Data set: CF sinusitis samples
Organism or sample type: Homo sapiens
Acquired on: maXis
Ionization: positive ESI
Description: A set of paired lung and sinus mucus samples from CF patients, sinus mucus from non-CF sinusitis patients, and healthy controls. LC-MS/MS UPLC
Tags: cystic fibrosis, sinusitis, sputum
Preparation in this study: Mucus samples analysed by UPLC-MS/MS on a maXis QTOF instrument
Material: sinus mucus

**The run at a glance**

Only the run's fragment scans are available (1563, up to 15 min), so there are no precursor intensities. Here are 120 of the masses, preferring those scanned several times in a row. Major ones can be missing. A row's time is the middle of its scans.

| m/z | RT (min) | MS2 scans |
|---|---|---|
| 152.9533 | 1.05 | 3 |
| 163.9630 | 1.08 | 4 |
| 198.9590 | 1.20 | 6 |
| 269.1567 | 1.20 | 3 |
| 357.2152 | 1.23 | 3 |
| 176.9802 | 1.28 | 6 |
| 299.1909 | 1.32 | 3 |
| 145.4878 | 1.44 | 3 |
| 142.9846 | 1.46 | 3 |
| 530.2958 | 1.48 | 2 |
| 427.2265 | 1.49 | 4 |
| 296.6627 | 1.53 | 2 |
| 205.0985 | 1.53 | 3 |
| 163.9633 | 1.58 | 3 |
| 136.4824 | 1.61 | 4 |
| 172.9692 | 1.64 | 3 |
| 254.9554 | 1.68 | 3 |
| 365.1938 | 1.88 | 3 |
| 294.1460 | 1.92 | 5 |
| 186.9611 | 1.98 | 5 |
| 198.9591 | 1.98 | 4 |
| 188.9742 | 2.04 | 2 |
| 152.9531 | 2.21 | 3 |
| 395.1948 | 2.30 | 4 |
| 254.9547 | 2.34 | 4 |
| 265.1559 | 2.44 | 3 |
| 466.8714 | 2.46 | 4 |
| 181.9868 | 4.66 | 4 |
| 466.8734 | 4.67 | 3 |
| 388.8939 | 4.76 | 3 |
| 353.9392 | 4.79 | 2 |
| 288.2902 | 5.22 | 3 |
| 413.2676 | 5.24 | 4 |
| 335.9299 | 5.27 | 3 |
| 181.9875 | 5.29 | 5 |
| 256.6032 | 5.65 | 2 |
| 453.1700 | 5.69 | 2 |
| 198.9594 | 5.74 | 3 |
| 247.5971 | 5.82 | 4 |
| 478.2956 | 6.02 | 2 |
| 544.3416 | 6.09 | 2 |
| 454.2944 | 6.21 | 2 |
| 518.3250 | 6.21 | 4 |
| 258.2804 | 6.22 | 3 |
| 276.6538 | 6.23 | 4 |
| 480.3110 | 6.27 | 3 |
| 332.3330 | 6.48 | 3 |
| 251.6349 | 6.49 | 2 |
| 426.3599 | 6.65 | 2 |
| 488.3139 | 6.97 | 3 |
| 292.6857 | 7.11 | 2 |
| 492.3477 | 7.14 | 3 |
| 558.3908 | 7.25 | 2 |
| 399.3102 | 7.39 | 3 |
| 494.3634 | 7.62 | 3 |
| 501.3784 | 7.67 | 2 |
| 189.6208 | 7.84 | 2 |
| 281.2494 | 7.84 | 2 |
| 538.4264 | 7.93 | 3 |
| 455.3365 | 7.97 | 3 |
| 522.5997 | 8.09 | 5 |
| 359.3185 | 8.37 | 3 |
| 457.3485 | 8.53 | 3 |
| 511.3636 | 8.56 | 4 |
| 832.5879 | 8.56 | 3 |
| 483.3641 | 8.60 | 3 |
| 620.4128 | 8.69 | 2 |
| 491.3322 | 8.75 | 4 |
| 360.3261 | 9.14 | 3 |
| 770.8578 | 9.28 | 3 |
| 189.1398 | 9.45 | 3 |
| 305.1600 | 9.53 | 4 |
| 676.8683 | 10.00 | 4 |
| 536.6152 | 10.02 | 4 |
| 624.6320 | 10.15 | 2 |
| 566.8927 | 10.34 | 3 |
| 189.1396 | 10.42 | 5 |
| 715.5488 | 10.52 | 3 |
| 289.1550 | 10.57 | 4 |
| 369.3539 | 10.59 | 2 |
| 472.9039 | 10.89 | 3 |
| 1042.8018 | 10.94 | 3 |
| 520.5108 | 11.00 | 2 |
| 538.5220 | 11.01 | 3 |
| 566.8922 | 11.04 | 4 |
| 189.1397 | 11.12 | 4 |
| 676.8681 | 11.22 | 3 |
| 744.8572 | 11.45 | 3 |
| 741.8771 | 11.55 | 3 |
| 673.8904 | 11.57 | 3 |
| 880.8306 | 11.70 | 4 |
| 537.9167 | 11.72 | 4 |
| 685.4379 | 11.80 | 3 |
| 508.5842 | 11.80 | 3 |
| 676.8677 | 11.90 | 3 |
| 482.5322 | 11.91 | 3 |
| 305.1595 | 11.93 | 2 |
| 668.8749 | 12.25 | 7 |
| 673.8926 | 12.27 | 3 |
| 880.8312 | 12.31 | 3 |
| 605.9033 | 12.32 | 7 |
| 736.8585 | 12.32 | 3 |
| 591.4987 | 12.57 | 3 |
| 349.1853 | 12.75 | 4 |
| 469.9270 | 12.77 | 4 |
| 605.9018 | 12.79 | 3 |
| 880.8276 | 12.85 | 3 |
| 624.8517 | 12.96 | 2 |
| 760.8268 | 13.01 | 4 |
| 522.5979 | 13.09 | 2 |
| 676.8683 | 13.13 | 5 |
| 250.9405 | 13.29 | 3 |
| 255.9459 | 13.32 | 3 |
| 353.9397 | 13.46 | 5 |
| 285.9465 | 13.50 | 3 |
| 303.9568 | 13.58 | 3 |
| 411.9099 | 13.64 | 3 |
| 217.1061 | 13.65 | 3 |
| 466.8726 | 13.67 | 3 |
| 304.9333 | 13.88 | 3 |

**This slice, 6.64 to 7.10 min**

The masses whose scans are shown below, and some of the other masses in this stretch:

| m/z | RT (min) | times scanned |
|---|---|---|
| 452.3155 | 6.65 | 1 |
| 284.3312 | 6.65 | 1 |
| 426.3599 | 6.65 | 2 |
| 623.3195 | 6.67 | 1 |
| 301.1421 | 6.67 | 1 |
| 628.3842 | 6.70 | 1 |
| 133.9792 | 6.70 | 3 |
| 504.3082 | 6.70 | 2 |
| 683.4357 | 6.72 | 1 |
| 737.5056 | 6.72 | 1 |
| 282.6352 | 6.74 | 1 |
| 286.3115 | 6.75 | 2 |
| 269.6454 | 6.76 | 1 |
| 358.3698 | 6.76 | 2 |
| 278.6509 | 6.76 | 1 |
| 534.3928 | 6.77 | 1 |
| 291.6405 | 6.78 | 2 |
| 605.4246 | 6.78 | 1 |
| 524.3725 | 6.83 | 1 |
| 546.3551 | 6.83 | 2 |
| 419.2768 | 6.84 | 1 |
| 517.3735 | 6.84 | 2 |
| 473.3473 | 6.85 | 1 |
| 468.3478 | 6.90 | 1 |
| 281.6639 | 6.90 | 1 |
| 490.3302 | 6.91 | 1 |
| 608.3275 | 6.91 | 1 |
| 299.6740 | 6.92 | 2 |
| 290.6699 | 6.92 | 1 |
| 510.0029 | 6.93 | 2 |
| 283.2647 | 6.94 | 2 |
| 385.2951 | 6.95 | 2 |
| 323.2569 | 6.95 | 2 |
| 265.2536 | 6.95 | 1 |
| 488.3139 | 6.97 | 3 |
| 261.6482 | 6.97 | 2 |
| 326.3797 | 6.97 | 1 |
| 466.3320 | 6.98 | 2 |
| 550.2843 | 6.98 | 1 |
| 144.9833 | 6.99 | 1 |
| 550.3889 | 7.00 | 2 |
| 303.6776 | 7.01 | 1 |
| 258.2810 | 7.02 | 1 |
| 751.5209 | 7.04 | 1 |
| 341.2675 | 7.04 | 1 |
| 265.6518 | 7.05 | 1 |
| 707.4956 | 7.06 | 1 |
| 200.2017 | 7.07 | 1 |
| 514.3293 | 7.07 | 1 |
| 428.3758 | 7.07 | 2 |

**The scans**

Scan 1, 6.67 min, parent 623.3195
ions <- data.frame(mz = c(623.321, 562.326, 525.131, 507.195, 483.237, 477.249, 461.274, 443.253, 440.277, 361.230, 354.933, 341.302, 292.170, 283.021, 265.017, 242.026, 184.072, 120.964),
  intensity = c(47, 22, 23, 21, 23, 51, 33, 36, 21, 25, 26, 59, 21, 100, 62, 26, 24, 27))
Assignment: Best ion formula, uncertain: C27H53NaO12P+. This ion alone may not settle the call.

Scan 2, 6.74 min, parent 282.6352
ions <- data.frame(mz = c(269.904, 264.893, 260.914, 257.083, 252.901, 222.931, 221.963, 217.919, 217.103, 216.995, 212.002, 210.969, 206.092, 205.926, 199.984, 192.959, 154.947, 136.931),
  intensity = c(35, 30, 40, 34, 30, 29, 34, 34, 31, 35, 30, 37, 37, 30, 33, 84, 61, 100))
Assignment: Reads as inorganic or metal-containing ion.

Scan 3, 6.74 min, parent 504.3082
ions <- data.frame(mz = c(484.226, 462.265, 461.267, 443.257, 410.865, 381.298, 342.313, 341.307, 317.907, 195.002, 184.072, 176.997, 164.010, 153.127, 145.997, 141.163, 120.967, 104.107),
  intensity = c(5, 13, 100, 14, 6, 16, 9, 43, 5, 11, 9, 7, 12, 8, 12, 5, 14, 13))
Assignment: Tentatively the lipid LPE 18:0 (C23H48NO7P, [M+Na]+).
Peak formulas, by exact mass: 104.107: C5H14NO+; 341.307: C21H41O3+; 381.298: C21H42NaO4+; 443.257: C21H41NaO6P+; 461.267: C21H43NaO7P+

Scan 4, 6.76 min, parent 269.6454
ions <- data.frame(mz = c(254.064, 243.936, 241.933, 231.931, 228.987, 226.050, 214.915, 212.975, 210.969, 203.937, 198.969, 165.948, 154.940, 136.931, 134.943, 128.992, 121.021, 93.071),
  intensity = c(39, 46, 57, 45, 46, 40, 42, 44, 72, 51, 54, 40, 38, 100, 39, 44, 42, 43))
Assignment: Reads as inorganic or metal-containing ion.

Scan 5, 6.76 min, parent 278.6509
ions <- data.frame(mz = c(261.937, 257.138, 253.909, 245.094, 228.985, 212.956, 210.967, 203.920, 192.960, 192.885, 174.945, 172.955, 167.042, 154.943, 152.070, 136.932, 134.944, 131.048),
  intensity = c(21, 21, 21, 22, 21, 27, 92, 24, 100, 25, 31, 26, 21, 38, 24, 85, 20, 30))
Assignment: Reads as inorganic or metal-containing ion.

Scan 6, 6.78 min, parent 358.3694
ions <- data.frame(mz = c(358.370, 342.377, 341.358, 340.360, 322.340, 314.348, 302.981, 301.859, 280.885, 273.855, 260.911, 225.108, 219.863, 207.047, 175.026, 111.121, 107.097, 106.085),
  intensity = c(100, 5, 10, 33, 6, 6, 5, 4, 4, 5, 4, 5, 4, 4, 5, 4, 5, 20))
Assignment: The ion is C22H48NO2+. A better scan would help confirm this.

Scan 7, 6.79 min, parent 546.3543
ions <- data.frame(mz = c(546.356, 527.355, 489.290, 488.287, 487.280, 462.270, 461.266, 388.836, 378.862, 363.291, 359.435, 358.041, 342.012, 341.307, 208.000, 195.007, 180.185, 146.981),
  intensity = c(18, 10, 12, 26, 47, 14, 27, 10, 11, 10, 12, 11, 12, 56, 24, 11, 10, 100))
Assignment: Best ion formula, uncertain: C26H54NNaO7P+. A better scan would help confirm this.

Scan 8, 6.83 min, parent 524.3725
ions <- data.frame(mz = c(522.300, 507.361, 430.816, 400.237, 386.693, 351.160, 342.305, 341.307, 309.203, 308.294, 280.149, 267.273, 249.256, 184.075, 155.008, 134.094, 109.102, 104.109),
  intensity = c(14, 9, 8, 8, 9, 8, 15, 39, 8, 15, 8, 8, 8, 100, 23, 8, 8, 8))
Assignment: lysophosphatidylcholine; LPC 18:0; C26H54NO7P; [M+H]+. Branching and the place of the chain on the backbone are not determined.
Peak formulas, by exact mass: 109.102: C8H13+; 184.075: C5H15NO4P+; 341.307: C21H41O3+

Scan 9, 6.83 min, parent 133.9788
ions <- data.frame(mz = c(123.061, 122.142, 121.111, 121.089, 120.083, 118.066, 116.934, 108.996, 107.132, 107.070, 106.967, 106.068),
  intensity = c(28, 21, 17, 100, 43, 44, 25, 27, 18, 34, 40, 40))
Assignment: Reads as inorganic or metal-containing ion. A better scan would help confirm this.

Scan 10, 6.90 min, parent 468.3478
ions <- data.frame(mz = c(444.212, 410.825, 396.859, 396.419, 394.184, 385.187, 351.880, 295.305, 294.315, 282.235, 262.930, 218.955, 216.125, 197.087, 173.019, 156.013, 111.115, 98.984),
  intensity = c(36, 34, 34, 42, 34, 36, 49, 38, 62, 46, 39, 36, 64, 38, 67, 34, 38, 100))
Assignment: Best ion formula, uncertain: C23H51NO6P+. Much of the strong signal is not assigned to this ion.

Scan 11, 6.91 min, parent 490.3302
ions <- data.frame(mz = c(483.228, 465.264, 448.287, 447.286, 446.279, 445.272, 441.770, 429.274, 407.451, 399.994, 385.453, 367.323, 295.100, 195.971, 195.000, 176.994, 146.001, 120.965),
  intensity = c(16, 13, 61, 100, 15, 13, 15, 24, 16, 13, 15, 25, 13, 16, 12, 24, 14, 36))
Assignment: Tentatively the lipid LPE O-18:0 (C23H50NO6P, [M+Na]+). Much of the strong signal is not assigned to this ion.

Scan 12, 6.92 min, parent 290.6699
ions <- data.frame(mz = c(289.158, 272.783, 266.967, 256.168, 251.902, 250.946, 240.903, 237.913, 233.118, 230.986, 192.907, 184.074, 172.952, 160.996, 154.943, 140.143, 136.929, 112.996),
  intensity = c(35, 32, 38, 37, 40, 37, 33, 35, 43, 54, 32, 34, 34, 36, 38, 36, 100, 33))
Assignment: Reads as inorganic or metal-containing ion.

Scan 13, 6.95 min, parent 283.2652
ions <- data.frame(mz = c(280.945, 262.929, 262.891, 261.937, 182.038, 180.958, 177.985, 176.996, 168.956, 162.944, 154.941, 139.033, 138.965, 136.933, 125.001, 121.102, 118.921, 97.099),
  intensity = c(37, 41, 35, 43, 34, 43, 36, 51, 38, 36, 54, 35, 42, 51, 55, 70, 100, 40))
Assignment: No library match. Formula: undetermined.

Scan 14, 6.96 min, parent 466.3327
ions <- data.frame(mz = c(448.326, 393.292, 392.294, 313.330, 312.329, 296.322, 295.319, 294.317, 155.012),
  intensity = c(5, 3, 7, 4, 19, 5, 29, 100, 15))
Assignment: Tentatively the lipid LPE O-18:1 (C23H48NO6P, [M+H]+). A better scan would help confirm this.
Peak formulas, by exact mass: 155.012: C3H8O5P+; 294.317: C20H40N+; 312.329: C20H42NO+; 392.294: C20H43NO4P+

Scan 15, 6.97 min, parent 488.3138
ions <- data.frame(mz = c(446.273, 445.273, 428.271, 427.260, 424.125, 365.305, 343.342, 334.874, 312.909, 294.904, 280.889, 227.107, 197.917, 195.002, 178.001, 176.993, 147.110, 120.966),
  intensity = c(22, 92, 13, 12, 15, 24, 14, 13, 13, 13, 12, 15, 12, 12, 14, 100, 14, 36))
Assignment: Appears at about the same time as scan 14, and the two masses fit one molecule, C23H48NO6P, as [M+H]+ there and [M+Na]+ here. So this ion is probably C23H48NNaO6P+.

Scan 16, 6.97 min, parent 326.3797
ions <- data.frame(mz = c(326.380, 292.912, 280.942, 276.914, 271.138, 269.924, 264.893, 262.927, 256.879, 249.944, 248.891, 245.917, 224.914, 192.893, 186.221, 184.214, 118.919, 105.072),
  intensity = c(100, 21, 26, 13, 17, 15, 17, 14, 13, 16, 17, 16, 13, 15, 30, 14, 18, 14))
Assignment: The ion is C22H48N+. A better scan would help confirm this. Much of the strong signal is not assigned to this ion.

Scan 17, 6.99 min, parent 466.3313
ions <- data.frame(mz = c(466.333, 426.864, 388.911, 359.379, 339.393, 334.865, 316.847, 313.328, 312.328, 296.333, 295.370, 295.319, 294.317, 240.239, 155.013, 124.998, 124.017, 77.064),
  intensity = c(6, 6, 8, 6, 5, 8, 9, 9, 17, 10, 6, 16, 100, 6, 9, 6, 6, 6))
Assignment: Probably LPE O-18:1, C23H48NO6P, as [M+H]+.
Peak formulas, by exact mass: 124.017: C2H7NO3P+; 294.317: C20H40N+; 296.333: C20H42N+; 312.328: C20H42NO+; 466.333: C23H49NO6P+ precursor

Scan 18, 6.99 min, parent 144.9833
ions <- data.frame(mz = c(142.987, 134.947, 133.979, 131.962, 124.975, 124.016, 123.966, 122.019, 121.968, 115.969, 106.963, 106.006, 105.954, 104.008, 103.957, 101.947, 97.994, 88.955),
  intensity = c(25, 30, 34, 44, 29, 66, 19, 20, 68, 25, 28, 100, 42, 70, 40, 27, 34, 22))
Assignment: Reads as inorganic or metal-containing ion.

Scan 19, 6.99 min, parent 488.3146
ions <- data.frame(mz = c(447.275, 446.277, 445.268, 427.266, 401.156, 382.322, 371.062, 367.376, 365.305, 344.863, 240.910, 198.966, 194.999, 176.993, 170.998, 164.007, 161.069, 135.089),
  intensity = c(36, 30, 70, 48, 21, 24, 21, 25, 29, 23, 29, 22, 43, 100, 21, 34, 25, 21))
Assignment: Elutes with scan 17, and together they fit one molecule, C23H48NO6P, as [M+H]+ there and [M+Na]+ here. Tentatively the lipid LPE O-18:1 (C23H48NO6P, [M+Na]+).

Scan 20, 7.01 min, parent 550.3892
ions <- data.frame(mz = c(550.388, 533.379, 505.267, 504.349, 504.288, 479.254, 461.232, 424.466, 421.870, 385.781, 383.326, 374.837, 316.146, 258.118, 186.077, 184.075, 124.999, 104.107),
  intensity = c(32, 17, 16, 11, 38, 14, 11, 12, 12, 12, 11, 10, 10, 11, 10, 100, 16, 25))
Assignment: Fragments are those of a lysophosphatidylcholine. Mass fits LPC 20:1, C28H56NO7P, as [M+H]+. Double-bond position and branching are not determined.
Peak formulas, by exact mass: 104.107: C5H14NO+; 184.075: C5H15NO4P+; 504.349: C26H51NO6P+; 550.388: C28H57NO7P+ precursor

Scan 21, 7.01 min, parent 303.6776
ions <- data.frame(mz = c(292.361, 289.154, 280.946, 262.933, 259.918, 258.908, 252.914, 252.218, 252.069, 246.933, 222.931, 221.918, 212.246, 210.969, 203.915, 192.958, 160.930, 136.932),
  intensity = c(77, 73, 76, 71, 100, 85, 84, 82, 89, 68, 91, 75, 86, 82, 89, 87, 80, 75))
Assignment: Reads as inorganic or metal-containing ion.

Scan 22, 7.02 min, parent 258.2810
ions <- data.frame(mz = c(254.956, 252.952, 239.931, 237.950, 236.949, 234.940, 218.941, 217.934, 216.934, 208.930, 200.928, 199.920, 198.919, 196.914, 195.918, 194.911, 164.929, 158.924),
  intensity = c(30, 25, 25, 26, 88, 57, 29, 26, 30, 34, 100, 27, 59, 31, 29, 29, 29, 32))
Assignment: Best ion formula, uncertain: C16H36NO+. Much of the strong signal is not assigned to this ion.

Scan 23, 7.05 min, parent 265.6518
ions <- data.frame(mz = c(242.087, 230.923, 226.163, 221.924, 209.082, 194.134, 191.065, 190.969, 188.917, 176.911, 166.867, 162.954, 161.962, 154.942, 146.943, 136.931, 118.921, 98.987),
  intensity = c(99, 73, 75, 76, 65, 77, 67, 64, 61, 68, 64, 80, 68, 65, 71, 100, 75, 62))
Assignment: Reads as inorganic or metal-containing ion.

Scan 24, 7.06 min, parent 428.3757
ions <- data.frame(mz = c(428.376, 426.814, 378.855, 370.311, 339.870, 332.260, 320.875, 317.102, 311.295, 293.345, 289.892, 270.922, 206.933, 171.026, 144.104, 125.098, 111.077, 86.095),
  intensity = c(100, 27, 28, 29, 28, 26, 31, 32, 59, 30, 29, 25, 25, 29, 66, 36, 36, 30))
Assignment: Best ion formula, uncertain: C25H50NO4+. Much of the strong signal is not assigned to this ion.

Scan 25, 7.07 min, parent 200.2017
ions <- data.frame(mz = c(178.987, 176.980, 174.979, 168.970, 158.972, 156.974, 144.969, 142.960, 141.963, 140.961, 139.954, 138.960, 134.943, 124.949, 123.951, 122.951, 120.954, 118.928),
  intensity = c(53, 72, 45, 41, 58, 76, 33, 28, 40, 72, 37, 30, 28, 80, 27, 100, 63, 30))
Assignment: Best ion formula, uncertain: C12H26NO+. A better scan would help confirm this. Much of the strong signal is not assigned to this ion.

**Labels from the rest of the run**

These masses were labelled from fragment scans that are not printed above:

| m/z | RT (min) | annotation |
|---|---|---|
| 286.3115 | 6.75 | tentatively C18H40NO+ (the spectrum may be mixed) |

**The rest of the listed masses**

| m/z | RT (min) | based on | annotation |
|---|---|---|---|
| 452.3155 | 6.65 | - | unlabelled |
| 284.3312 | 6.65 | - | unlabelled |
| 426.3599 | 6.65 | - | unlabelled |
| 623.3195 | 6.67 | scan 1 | tentatively C27H53NaO12P+ |
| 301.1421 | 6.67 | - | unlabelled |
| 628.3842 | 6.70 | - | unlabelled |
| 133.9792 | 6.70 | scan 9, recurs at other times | probably an inorganic or metal-containing ion (perhaps background, or a peak's tail) |
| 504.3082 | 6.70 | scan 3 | tentatively LPE 18:0, C23H48NO7P [M+Na]+ |
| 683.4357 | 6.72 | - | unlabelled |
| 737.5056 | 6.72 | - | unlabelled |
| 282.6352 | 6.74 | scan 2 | probably an inorganic or metal-containing ion |
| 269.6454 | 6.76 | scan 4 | probably an inorganic or metal-containing ion |
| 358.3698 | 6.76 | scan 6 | probably C22H48NO2+ |
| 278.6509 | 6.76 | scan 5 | probably an inorganic or metal-containing ion |
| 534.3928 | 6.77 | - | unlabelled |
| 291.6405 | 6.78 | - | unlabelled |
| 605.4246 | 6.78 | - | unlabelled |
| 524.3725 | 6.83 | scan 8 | LPC 18:0, C26H54NO7P [M+H]+ |
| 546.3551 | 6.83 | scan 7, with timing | probably [M+Na]+ of the molecule that gives 524.3725 (LPC 18:0) |
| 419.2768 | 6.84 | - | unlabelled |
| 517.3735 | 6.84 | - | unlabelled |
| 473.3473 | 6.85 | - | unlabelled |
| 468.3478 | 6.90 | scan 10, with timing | probably [M+H]+ of the molecule that gives 490.3302 (tentatively LPE O-18:0) |
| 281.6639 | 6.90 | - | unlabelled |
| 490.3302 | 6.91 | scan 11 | tentatively LPE O-18:0, C23H50NO6P [M+Na]+ (the spectrum may be mixed) |
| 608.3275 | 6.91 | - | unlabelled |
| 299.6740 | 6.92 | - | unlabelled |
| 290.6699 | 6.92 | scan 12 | probably an inorganic or metal-containing ion |
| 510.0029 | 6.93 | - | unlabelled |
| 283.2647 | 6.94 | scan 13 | unlabelled |
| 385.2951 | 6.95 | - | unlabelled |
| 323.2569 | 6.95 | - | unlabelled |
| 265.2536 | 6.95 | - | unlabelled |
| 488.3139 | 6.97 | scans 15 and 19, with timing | probably [M+Na]+ of the molecule that gives 466.3320 (likely LPE O-18:1) |
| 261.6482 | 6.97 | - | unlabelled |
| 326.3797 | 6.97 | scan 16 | probably C22H48N+ (the spectrum may be mixed) |
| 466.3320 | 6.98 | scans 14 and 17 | likely LPE O-18:1, C23H48NO6P [M+H]+ |
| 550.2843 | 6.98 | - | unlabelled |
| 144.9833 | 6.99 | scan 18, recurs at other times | probably an inorganic or metal-containing ion (perhaps background, or a peak's tail) |
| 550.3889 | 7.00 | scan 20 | LPC 20:1, C28H56NO7P [M+H]+ |
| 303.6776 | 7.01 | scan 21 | probably an inorganic or metal-containing ion |
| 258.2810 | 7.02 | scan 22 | tentatively C16H36NO+ (the spectrum may be mixed) |
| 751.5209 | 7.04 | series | probably an ethoxylated polymer, one of a series with steps of C2H4O |
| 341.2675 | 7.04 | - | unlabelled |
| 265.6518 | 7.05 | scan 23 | probably an inorganic or metal-containing ion |
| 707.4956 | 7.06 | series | probably an ethoxylated polymer, one of a series with steps of C2H4O |
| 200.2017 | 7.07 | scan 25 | tentatively C12H26NO+ (the spectrum may be mixed) |
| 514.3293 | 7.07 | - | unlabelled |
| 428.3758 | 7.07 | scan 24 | tentatively C25H50NO4+ (the spectrum may be mixed) |

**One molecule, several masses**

- At 6.83 min, 2 masses probably come from one molecule, LPC 18:0 (C26H54NO7P): 524.3725 [M+H]+ and 546.3551 [M+Na]+.
- At 6.91 min, 2 masses probably come from one molecule, tentatively LPE O-18:0 (C23H50NO6P): 490.3302 [M+Na]+ and 468.3478 [M+H]+.
- At 6.98 min, 2 masses probably come from one molecule, likely LPE O-18:1 (C23H48NO6P): 466.3320 [M+H]+ and 488.3139 [M+Na]+.